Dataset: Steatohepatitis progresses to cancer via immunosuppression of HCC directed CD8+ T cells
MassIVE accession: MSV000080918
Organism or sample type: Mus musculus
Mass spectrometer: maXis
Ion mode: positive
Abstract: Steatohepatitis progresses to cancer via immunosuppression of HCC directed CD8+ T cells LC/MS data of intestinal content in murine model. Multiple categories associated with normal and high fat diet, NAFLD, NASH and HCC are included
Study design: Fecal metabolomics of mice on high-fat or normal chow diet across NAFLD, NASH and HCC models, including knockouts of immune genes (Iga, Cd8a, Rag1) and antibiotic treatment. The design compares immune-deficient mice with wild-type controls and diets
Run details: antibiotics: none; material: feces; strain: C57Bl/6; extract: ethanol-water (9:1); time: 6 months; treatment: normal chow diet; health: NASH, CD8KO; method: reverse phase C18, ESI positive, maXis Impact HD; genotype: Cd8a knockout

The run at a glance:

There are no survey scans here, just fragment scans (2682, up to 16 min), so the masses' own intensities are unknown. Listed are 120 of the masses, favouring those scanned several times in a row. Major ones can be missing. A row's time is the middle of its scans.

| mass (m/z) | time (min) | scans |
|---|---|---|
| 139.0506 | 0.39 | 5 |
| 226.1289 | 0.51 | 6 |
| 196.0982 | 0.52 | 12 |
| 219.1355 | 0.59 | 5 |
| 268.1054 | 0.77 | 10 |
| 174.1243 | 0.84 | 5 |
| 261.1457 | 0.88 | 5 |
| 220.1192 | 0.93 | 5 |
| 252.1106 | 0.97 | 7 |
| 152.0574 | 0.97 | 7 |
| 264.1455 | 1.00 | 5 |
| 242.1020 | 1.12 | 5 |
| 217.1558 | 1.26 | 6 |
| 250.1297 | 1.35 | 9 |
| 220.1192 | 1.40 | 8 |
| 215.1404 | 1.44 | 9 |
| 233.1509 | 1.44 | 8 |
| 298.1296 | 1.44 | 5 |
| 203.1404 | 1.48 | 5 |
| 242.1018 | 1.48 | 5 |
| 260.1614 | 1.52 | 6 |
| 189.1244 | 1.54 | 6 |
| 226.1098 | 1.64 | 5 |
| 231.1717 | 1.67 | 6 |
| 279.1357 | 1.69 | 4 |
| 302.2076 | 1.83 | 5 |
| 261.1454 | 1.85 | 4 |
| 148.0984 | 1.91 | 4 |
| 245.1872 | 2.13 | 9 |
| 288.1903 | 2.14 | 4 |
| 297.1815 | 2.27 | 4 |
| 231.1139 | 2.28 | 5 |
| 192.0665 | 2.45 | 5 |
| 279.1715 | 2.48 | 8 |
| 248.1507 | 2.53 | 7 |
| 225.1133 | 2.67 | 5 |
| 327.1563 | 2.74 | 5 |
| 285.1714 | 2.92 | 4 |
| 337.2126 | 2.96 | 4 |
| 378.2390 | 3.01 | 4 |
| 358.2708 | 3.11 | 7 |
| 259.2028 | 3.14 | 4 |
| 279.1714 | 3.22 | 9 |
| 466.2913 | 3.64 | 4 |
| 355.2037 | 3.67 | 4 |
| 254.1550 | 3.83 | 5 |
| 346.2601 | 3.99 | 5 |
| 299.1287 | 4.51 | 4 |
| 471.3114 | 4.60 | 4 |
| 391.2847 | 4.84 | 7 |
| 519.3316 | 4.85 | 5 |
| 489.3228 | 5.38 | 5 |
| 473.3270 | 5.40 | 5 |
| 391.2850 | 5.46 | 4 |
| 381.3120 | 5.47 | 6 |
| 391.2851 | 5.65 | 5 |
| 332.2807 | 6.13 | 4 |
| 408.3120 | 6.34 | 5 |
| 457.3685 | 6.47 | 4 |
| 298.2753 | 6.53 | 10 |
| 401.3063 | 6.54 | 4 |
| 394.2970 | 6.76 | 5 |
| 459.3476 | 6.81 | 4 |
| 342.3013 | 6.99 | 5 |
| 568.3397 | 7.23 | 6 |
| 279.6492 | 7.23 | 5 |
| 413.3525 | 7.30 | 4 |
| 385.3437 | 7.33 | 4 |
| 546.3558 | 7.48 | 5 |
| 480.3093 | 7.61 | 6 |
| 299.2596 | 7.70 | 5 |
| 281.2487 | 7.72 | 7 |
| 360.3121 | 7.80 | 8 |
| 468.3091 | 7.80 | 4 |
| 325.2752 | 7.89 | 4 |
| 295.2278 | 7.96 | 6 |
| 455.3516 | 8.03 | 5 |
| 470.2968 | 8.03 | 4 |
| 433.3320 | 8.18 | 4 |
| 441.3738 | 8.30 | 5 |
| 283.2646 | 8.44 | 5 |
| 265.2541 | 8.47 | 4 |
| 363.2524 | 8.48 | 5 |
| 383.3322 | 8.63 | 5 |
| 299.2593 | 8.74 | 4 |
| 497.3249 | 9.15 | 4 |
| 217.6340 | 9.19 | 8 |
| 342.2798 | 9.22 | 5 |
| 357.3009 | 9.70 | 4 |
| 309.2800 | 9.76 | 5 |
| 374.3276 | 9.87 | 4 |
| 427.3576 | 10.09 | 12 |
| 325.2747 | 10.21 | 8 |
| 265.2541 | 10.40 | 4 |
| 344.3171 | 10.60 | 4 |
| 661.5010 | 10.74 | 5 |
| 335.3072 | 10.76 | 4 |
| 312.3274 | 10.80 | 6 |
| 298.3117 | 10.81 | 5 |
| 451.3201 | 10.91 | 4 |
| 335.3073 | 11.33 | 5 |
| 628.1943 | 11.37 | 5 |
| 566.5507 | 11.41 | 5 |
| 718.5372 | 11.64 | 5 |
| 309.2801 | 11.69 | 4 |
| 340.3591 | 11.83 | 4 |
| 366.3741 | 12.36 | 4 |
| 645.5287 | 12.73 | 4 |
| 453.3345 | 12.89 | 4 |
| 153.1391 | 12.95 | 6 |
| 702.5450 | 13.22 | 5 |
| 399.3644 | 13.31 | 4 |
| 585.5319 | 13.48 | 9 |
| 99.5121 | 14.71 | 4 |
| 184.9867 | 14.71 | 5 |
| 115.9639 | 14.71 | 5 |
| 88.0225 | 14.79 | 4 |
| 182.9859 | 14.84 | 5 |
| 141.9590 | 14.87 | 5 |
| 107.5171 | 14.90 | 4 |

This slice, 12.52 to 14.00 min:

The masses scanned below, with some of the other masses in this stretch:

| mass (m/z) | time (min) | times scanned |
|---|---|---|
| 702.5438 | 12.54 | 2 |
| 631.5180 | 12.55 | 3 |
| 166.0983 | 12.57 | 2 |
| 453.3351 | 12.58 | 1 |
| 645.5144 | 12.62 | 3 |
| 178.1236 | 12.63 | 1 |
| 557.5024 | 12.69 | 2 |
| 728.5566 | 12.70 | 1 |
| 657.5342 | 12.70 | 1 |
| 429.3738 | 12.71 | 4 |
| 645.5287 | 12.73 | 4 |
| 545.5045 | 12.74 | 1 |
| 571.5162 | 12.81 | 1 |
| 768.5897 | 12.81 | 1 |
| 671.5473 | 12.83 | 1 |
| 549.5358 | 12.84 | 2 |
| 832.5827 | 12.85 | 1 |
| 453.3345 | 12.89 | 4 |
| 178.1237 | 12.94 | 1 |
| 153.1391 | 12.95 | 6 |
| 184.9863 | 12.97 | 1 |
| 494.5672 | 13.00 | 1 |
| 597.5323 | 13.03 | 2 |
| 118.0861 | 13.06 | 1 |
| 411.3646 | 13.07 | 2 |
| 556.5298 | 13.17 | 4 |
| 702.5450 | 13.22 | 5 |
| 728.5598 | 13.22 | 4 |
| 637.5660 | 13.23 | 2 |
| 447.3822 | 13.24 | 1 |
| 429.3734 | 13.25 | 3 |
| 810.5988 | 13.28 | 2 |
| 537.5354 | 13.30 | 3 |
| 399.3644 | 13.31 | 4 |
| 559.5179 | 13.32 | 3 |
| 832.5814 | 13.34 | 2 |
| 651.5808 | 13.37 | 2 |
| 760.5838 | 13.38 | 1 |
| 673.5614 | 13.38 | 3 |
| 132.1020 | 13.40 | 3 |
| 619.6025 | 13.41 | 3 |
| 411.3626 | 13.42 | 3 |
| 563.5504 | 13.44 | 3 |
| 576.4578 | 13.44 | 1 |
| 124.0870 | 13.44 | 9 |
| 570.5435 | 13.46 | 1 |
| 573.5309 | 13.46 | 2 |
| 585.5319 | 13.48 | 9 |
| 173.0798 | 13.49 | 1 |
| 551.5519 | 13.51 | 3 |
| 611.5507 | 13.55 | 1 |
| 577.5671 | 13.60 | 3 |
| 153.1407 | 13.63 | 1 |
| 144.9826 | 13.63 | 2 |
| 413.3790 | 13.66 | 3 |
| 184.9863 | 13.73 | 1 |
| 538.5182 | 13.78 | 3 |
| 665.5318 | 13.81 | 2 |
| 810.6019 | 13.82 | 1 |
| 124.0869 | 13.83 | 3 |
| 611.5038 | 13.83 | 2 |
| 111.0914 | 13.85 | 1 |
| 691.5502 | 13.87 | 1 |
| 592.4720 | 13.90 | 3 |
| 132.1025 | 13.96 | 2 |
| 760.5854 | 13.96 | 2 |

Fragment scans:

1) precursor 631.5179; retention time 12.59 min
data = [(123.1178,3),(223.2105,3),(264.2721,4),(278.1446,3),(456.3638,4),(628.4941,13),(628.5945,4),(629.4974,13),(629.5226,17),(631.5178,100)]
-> Low-mass fragments fit 123.1178 C9H15+.

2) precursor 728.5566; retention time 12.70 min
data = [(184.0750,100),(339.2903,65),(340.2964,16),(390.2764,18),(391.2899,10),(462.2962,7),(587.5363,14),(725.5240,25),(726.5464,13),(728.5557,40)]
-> Ion formula probably C41H79NO7P+. (p = 0.85). Class: Glycerophospholipids.
Annotated peaks: 339.2903 = C21H39O3+ | 390.2764 = C20H41NO4P+ | 462.2962 = C23H45NO6P+ | 728.5557 = C41H79NO7P+ precursor

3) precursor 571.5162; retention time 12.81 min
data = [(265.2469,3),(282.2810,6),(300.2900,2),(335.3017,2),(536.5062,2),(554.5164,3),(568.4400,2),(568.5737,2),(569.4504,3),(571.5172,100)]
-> Ion formula probably C35H68N2NaO2+. Another ion of the same compound would help confirm this.

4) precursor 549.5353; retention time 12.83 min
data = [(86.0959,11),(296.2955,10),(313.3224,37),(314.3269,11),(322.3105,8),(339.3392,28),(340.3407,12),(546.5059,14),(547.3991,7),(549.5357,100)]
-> Ion C35H69N2O2+, likely [M+H]+ of C35H68N2O2; structure open. (p = 0.86). Class: Fatty Acyls.
Annotated peaks: 86.0959 = C5H12N+ | 296.2955 = C19H38NO+ | 313.3224 = C19H41N2O+ | 322.3105 = C21H40NO+ | 339.3392 = C21H43N2O+ | 549.5357 = C35H69N2O2+ precursor
Candidates for C35H68N2O2 [M+H]+, with the chance of each: CCCCCCC=CCCCCCCCC(=O)NCCCCCNC(=O)CCCCCCCCCCCCC (in silico) (0.20) | other (0.80)

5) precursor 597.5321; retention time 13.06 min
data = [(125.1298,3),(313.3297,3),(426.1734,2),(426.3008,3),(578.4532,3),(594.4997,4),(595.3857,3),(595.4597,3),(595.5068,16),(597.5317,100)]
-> Unassigned.

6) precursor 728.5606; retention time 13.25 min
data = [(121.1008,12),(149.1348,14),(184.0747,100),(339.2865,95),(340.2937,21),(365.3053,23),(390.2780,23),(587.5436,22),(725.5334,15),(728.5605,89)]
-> Ion formula C41H79NO7P+; adduct and structure open. (p = 0.98).
Annotated peaks: 121.1008 = C9H13+ | 365.3053 = C23H41O3+ | 587.5436 = C39H71O3+ | 728.5605 = C41H79NO7P+ precursor

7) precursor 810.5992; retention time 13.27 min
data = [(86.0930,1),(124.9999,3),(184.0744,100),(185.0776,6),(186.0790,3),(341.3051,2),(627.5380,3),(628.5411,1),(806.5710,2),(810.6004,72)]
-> Level 3: PC 38:4 | C46H84NO8P | [M+H]+. Sum composition; the individual chains are not resolved.
Annotated peaks: 184.0744 = C5H15NO4P+ | 810.6004 = C46H85NO8P+ precursor

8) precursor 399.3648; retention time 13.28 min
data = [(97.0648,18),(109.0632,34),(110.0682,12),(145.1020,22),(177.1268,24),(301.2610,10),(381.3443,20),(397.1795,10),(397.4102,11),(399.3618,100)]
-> Ion formula probably C28H47O+. This scan alone may not settle the call.

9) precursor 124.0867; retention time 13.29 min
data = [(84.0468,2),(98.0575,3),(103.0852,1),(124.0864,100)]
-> Ion formula C6H10N3+; adduct and structure open. This scan alone may not settle the call.

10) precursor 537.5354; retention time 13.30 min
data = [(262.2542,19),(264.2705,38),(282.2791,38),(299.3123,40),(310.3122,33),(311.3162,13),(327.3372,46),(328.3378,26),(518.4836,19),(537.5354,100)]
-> Ion formula probably C34H69N2O2+.

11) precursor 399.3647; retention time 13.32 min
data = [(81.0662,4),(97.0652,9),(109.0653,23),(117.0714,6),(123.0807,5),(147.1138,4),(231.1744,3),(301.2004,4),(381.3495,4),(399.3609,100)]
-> Ion C28H47O+, likely [M+H]+ of C28H46O; structure open. (p = 0.83). Class: Steroids and steroid derivatives.
Annotated peaks: 97.0652 = C6H9O+ | 109.0653 = C7H9O+ | 117.0714 = C9H9+ | 123.0807 = C8H11O+ | 231.1744 = C16H23O+ | 381.3495 = C28H45+ | 399.3609 = C28H47O+ precursor
Candidates for C28H46O [M+H]+, with the chance of each: CCC(C)CCCC(C)C1CCC2C3CCC4=CC(=O)CCC4(C)C3CCC12C (0.21) | campest-4-en-3-one, CC(C)C(C)CCC(C)C1CCC2C3CCC4=CC(=O)CCC4(C)C3CCC12C (0.09) | CC(C)CCCC(C)C1CCC2C3C(C)CC4=CC(=O)CCC4(C)C3CCC12C (0.05) | CCC(CCCC(C)C)C1CCC2C3CCC4=CC(=O)CCC4(C)C3CCC12C (0.04) | other (0.61)

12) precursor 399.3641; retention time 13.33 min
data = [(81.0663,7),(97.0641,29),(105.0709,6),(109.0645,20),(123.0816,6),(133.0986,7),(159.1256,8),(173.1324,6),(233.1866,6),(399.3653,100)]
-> Ion formula C28H47O+; adduct and structure open. This scan alone may not settle the call.

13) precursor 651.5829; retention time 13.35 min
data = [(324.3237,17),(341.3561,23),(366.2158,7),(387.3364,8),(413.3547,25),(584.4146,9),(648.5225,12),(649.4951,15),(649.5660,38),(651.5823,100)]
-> Not annotated.

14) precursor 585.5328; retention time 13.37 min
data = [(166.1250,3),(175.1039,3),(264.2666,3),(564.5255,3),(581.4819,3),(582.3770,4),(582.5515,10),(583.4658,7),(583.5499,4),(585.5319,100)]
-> Ion formula C36H70N2NaO2+; adduct and structure open. Another ion of the same compound would help confirm this.

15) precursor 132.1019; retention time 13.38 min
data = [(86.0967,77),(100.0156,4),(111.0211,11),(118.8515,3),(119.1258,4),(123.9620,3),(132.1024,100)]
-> Ion C6H14NO2+, likely [M+H]+ of C6H13NO2; structure open. (p = 0.99). Class: Carboxylic acids and derivatives.
Annotated peaks: 86.0967 = C5H12N+ | 132.1024 = C6H14NO2+ precursor
Candidates for C6H13NO2 [M+H]+, with the chance of each: Isoleucine, CCC(C)C(N)C(=O)O (0.20) | Leucine, CC(C)CC(N)C(=O)O (0.05) | other (0.75)

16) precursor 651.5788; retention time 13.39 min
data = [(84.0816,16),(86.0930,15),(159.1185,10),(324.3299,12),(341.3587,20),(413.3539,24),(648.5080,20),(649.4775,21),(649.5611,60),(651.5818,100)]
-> Low-mass fragments fit 84.0816 C5H10N+. Possible markers: 84.0816 (lysine or pipecolate immonium).

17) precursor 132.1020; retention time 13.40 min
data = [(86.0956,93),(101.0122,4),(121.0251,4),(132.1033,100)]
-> Ion C6H14NO2+, likely [M+H]+ of C6H13NO2; structure open. (p = 0.95). Class: Carboxylic acids and derivatives.
Annotated peaks: 86.0956 = C5H12N+ | 132.1033 = C6H14NO2+ precursor

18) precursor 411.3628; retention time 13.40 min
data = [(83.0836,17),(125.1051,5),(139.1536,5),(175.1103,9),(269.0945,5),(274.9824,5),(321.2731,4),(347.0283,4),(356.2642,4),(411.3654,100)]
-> Ion formula C29H47O+; adduct and structure open. This scan alone may not settle the call.

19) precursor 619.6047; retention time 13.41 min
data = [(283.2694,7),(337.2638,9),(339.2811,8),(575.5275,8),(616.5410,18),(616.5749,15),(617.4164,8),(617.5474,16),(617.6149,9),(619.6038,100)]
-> No confident match or formula.

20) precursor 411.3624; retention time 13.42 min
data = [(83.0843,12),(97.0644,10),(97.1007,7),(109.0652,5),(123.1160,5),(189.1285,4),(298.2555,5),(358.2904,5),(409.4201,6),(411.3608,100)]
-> Ion formula C29H47O+; adduct and structure open. This scan alone may not settle the call.

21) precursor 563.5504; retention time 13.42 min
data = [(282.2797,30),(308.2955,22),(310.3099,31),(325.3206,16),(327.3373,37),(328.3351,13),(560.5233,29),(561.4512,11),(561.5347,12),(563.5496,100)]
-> Ion formula C36H71N2O2+; adduct and structure open. This scan alone may not settle the call. (p = 0.95).
Annotated peaks: 282.2797 = C18H36NO+ | 308.2955 = C20H38NO+ | 310.3099 = C20H40NO+ | 325.3206 = C20H41N2O+ | 327.3373 = C20H43N2O+ | 563.5496 = C36H71N2O2+ precursor

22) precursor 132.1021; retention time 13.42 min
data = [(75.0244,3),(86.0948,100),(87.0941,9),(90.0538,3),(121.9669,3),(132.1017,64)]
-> Ion formula C6H14NO2+; adduct and structure open. This scan alone may not settle the call.

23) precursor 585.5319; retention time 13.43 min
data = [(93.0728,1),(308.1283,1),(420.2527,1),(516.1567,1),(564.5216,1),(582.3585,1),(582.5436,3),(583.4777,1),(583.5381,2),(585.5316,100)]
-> Ion formula C36H70N2NaO2+; adduct and structure open. Another ion of the same compound would help confirm this.

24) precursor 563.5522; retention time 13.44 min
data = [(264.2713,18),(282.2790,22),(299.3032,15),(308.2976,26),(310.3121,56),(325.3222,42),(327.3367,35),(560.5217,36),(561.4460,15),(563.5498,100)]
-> Ion formula C36H71N2O2+; adduct and structure open. (p = 0.97).
Annotated peaks: 264.2713 = C18H34N+ | 282.2790 = C18H36NO+ | 308.2976 = C20H38NO+ | 310.3121 = C20H40NO+ | 325.3222 = C20H41N2O+ | 327.3367 = C20H43N2O+ | 563.5498 = C36H71N2O2+ precursor

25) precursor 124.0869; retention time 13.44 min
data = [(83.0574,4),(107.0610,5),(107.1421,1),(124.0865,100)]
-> Ion formula C6H10N3+; adduct and structure open. (p = 1.00).
Annotated peaks: 107.0610 = C6H7N2+ | 124.0865 = C6H10N3+ precursor

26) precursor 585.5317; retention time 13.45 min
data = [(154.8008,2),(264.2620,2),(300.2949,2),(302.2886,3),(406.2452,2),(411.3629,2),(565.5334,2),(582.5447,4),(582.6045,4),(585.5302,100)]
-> Ion formula C36H70N2NaO2+; adduct and structure open. Another ion of the same compound would help confirm this.

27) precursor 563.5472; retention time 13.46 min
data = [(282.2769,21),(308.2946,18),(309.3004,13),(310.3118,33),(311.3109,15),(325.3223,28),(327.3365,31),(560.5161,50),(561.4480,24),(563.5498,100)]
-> Ion formula C36H71N2O2+; adduct and structure open. This scan alone may not settle the call.

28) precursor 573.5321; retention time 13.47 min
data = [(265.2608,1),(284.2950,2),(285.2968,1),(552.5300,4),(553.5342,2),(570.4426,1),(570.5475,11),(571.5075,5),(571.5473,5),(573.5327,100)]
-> Likely inorganic or metal-containing ion. (p = 0.80)

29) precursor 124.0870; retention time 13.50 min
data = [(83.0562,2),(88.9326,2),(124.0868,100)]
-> Ion formula C6H10N3+; adduct and structure open. This scan alone may not settle the call.

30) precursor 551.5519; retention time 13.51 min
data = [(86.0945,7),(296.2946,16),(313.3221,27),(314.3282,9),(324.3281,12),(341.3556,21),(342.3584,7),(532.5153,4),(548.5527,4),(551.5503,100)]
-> Ion formula probably C35H71N2O2+. (p = 0.50).
Annotated peaks: 296.2946 = C19H38NO+ | 313.3221 = C19H41N2O+ | 324.3281 = C21H42NO+ | 341.3556 = C21H45N2O+ | 551.5503 = C35H71N2O2+ precursor
Candidates for C35H70N2O2 [M+H]+, with the chance of each: N-[3-(hexadecanoylamino)propyl]hexadecanamide, CCCCCCCCCCCCCCCC(=O)NCCCNC(=O)CCCCCCCCCCCCCCC (0.14) | N-[(hexadecanoylamino)methyl]octadecanamide, CCCCCCCCCCCCCCCCCC(=O)NCNC(=O)CCCCCCCCCCCCCCC (0.05) | N-[2-(hexadecanoylamino)propyl]hexadecanamide, CCCCCCCCCCCCCCCC(=O)NCC(C)NC(=O)CCCCCCCCCCCCCCC (0.04) | other (0.77)

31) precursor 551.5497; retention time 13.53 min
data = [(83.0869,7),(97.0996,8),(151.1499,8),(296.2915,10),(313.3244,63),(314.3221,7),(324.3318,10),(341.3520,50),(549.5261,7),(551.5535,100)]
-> Low-mass fragments fit 83.0869 C6H11+. Tentative formulas, best first: C35H71N2O2+ 0.14.

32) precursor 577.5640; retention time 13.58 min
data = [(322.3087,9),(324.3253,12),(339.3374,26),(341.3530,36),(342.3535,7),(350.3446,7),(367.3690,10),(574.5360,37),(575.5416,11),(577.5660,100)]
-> Ion C37H73N2O2+, likely [M+H]+ of C37H72N2O2; structure open. This scan alone may not settle the call. (p = 0.72).
Annotated peaks: 322.3087 = C21H40NO+ | 324.3253 = C21H42NO+ | 339.3374 = C21H43N2O+ | 341.3530 = C21H45N2O+ | 350.3446 = C23H44NO+ | 367.3690 = C23H47N2O+ | 577.5660 = C37H73N2O2+ precursor
Candidates for C37H72N2O2 [M+H]+, with the chance of each: CCCCCCC=CCCCCCCCC(=O)NCCCCCNC(=O)CCCCCCCCCCCCCCC (in silico) (0.15) | other (0.85)

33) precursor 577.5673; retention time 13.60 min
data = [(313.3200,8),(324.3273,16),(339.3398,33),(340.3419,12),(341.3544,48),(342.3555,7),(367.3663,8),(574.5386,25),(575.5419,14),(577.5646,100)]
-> Ion C37H73N2O2+, likely [M+H]+ of C37H72N2O2; structure open. (p = 0.73).
Annotated peaks: 313.3200 = C19H41N2O+ | 324.3273 = C21H42NO+ | 339.3398 = C21H43N2O+ | 341.3544 = C21H45N2O+ | 367.3663 = C23H47N2O+ | 577.5646 = C37H73N2O2+ precursor
Candidates for C37H72N2O2 [M+H]+, with the chance of each: CCCCCCC=CCCCCCCCC(=O)NCCCCCNC(=O)CCCCCCCCCCCCCCC (in silico) (0.21) | other (0.79)

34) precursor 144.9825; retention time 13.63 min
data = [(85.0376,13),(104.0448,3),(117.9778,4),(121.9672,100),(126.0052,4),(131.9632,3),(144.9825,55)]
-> Ion formula probably C5H2N2NaS+. This scan alone may not settle the call. Much of the strong signal is not assigned to this ion.

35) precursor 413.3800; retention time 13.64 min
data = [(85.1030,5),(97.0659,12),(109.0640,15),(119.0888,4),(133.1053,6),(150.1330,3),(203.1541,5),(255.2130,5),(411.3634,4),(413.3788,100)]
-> Ion formula probably C29H49O+.

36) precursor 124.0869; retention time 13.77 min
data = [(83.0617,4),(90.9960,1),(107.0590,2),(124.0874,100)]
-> Ion formula C6H10N3+; adduct and structure open. This scan alone may not settle the call. (p = 0.98).
Annotated peaks: 83.0617 = C4H7N2+ | 124.0874 = C6H10N3+ precursor

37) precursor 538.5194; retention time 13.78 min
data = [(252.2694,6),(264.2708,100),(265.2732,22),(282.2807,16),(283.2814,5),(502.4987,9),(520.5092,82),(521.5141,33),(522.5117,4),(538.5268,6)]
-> Cer 18:1;O2/16:0, C34H67NO3, [M+H]+; ceramide by its class-specific fragments.
Annotated peaks: 252.2694 = C17H34N+ | 264.2708 = C18H34N+ | 282.2807 = C18H36NO+ | 502.4987 = C34H64NO+ | 520.5092 = C34H66NO2+ | 538.5268 = C34H68NO3+ precursor

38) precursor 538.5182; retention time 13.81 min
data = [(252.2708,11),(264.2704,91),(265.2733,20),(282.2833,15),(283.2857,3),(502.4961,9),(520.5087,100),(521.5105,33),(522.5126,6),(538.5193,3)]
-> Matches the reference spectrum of Cer 18:1;O2/16:0: C34H67NO3, ion [M+H]+. Compound class: ceramide.
Annotated peaks: 252.2708 = C17H34N+ | 264.2704 = C18H34N+ | 502.4961 = C34H64NO+ | 520.5087 = C34H66NO2+ | 538.5193 = C34H68NO3+ precursor

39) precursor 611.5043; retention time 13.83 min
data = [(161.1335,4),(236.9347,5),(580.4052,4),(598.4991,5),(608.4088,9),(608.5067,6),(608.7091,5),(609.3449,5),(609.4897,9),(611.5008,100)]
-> Ion formula probably C40H67O4+. This scan alone may not settle the call.

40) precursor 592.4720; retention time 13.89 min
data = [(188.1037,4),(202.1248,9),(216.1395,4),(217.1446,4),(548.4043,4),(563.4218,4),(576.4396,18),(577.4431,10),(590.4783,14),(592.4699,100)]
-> No confident match or formula.

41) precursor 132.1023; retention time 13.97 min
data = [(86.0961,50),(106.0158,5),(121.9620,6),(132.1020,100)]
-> Ion C6H14NO2+, likely [M+H]+ of C6H13NO2; structure open. (p = 0.98). Class: Carboxylic acids and derivatives.
Annotated peaks: 86.0961 = C5H12N+ | 132.1020 = C6H14NO2+ precursor

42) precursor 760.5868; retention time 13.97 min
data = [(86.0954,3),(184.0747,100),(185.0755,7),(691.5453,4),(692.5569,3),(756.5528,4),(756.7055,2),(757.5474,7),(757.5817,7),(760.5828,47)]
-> Lipid: PC 34:1 (C42H82NO8P, [M+H]+). Sum composition; the individual chains are not resolved.

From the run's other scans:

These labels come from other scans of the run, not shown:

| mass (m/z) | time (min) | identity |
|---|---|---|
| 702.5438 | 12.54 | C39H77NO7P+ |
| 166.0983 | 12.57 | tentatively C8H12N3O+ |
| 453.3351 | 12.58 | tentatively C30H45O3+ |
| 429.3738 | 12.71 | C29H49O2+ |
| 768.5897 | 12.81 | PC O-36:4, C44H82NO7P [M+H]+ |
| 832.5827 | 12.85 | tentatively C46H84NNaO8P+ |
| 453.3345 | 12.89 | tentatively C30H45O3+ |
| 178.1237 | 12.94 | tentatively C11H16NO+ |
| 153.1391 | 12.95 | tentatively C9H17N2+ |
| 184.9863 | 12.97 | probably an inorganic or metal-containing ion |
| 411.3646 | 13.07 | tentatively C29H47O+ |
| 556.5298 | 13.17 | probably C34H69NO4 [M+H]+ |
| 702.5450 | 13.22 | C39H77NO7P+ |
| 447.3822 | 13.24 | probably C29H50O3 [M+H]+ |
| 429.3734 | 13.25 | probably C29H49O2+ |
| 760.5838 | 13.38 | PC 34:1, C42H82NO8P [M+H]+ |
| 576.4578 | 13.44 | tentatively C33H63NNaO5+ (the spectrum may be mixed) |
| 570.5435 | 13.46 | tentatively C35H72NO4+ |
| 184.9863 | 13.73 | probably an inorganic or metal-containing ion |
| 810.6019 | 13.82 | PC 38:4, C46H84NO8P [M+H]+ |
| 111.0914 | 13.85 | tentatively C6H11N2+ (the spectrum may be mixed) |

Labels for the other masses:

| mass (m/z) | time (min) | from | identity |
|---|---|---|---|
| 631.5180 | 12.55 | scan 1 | unassigned |
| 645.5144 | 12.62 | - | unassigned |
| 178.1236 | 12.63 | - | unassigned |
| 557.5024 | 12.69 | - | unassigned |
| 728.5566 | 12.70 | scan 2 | tentatively C41H79NO7P+ |
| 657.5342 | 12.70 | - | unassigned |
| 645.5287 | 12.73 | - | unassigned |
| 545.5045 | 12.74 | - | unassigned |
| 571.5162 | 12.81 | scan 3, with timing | probably [M+Na]+ of the molecule that gives 549.5358 (C35H68N2O2) |
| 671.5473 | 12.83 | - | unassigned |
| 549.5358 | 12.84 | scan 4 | probably C35H68N2O2 [M+H]+ |
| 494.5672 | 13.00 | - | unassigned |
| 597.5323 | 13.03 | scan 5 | unassigned |
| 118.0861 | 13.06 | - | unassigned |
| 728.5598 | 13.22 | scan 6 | C41H79NO7P+ |
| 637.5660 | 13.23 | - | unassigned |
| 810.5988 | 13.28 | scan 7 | PC 38:4, C46H84NO8P [M+H]+ |
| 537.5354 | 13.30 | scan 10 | tentatively C34H69N2O2+ |
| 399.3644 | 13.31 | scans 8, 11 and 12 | probably C28H46O [M+H]+ |
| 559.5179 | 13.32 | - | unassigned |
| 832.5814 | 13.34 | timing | probably [M+Na]+ of the molecule that gives 810.5988 (PC 38:4) |
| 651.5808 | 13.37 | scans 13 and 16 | unassigned |
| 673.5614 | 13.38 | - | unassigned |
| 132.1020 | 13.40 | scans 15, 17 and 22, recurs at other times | probably C6H13NO2 [M+H]+ (perhaps background, or a peak's tail) |
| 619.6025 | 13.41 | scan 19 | unassigned |
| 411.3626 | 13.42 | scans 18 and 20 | probably C29H47O+ |
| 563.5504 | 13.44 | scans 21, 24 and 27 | probably C36H71N2O2+ |
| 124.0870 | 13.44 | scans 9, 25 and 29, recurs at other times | probably C6H10N3+ (perhaps background, or a peak's tail) |
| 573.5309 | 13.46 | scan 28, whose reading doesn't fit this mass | unassigned |
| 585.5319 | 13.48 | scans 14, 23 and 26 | probably C36H70N2NaO2+ |
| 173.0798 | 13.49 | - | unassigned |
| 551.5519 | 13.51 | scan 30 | tentatively C35H71N2O2+ |
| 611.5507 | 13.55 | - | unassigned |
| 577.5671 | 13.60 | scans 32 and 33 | probably C37H72N2O2 [M+H]+ |
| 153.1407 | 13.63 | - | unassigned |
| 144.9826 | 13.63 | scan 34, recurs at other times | tentatively C5H2N2NaS+ (the spectrum may be mixed) (perhaps background, or a peak's tail) |
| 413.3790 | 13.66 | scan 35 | tentatively C29H49O+ |
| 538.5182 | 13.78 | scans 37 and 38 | Cer 18:1;O2/16:0, C34H67NO3 [M+H]+ |
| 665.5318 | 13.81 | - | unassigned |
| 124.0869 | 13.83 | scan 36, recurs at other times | probably C6H10N3+ (perhaps background, or a peak's tail) |
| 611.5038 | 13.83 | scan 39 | tentatively C40H67O4+ |
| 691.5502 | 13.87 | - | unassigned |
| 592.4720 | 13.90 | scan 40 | unassigned |
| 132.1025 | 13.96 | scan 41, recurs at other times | probably C6H13NO2 [M+H]+ (perhaps background, or a peak's tail) |
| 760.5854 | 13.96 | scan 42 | PC 34:1, C42H82NO8P [M+H]+ |

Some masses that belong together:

- At 12.84 min, 2 masses probably come from one molecule, C35H68N2O2: 549.5358 [M+H]+ and 571.5162 [M+Na]+.
- At 13.28 min, 2 masses probably come from one molecule, PC 38:4 (C46H84NO8P): 810.5988 [M+H]+ and 832.5814 [M+Na]+.